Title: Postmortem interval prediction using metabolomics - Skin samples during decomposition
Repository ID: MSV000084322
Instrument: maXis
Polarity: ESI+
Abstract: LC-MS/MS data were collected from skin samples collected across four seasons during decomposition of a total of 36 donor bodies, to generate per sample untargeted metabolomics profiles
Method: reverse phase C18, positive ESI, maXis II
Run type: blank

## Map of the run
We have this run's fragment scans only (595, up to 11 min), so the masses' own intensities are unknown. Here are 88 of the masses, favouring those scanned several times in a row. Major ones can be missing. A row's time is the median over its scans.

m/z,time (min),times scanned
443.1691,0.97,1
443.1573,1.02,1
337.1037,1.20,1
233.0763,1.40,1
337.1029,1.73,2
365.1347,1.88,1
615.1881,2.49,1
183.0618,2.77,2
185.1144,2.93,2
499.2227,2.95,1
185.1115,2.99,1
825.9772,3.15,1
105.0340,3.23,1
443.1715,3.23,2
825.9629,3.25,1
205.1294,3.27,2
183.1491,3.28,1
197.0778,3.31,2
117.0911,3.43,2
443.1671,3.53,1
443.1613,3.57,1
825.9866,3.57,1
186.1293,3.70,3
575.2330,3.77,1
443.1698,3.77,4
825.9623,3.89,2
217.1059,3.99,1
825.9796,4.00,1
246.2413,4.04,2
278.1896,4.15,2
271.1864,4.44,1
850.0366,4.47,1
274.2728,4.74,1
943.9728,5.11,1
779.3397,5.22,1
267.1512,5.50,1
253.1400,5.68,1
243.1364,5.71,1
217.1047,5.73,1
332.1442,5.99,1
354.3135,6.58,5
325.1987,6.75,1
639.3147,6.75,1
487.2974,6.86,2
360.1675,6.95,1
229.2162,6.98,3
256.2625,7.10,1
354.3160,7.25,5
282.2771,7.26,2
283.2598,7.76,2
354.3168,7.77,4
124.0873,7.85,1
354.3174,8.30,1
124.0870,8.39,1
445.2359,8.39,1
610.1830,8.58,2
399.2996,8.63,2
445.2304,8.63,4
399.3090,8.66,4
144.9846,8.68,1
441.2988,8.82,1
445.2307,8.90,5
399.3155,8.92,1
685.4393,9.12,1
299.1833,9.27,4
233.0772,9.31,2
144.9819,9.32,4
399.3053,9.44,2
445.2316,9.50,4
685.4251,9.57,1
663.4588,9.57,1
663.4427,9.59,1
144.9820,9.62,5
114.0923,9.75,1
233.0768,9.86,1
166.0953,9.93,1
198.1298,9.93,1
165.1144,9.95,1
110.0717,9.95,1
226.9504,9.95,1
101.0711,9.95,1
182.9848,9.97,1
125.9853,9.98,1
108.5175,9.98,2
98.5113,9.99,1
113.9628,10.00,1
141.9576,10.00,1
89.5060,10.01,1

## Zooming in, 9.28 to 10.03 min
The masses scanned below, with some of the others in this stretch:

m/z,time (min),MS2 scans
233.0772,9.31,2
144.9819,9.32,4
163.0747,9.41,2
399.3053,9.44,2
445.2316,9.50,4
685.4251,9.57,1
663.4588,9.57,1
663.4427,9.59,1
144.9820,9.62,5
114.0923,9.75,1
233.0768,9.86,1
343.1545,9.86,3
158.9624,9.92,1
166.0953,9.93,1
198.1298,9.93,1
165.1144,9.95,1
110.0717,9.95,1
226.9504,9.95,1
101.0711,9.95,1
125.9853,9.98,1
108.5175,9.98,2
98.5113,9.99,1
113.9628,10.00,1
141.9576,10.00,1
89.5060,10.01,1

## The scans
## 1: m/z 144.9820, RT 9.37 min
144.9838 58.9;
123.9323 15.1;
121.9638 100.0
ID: Tentative composition C5H2N2NaS+. This scan alone may not settle the call. Some main peaks are unassigned, so the spectrum may be mixed.

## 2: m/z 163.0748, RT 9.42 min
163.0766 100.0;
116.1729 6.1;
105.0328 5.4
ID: Ion formula C10H11O2+; adduct and structure open. This scan alone may not settle the call.

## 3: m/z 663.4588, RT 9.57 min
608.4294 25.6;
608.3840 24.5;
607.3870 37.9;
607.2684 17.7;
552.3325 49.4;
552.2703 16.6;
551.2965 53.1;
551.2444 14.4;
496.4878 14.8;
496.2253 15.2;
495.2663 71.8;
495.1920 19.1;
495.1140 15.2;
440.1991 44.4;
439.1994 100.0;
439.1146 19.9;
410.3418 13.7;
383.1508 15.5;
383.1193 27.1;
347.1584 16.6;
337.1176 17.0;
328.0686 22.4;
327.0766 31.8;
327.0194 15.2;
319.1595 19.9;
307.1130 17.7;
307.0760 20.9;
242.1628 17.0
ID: Tentative composition C42H64O4P+. This scan alone may not settle the call.

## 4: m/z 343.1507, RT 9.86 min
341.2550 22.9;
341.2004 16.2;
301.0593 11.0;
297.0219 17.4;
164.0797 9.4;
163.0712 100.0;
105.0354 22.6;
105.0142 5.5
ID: Ion formula C20H23O5+; adduct and structure open. This scan alone may not settle the call. Some main peaks are unassigned, so the spectrum may be mixed.

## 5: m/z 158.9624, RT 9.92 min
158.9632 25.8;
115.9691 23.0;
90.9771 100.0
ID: Reads as salt cluster ion. This scan alone may not settle the call.

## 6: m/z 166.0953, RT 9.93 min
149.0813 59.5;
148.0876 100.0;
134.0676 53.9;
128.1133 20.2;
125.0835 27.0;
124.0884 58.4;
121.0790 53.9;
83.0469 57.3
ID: Tentative composition C8H12N3O+. This scan alone may not settle the call.

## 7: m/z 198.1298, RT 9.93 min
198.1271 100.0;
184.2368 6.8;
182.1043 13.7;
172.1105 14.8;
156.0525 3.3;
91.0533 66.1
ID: Tentative formulas, best first: C11H20NS+, score 0.28.

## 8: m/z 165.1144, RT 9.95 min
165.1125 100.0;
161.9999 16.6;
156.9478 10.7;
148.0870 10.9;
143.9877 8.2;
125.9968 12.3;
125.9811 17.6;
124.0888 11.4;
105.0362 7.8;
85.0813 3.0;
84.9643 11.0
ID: Ion formula C8H13N4+; adduct and structure open. This scan alone may not settle the call.

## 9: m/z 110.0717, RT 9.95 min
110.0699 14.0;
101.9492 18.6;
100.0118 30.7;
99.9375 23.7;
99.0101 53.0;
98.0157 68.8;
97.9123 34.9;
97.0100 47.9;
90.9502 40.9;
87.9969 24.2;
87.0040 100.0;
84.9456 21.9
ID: Tentative composition C5H8N3+. This scan alone may not settle the call. Some main peaks are unassigned, so the spectrum may be mixed.

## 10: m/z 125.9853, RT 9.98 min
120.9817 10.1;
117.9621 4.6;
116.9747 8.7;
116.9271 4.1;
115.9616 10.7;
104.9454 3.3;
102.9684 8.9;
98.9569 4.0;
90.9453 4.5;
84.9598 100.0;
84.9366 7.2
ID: Reads as inorganic or metal-containing ion.

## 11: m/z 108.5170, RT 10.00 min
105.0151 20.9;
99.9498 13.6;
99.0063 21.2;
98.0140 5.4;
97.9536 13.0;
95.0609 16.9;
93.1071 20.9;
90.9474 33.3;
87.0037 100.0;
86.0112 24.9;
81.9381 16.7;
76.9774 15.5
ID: Reads as inorganic or metal-containing ion. This scan alone may not settle the call.

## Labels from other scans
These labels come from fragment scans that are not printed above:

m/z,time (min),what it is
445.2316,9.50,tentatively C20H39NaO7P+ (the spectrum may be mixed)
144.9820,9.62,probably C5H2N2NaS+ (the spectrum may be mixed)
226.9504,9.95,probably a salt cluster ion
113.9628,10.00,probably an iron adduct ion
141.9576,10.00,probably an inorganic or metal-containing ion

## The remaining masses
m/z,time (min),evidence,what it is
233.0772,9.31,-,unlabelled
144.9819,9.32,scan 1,tentatively C5H2N2NaS+ (the spectrum may be mixed)
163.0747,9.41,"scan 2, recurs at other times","probably C10H11O2+ (perhaps background, or a peak's tail)"
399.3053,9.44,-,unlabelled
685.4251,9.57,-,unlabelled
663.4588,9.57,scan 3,tentatively C42H64O4P+
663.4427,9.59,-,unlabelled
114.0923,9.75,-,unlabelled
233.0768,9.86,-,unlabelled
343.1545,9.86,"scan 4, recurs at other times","probably C20H23O5+ (the spectrum may be mixed) (perhaps background, or a peak's tail)"
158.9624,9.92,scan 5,probably a salt cluster ion
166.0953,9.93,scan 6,tentatively C8H12N3O+
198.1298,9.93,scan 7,unlabelled
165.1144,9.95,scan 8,probably C8H13N4+
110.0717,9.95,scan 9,tentatively C5H8N3+ (the spectrum may be mixed)
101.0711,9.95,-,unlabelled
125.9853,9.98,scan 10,probably an inorganic or metal-containing ion
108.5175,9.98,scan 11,probably an inorganic or metal-containing ion
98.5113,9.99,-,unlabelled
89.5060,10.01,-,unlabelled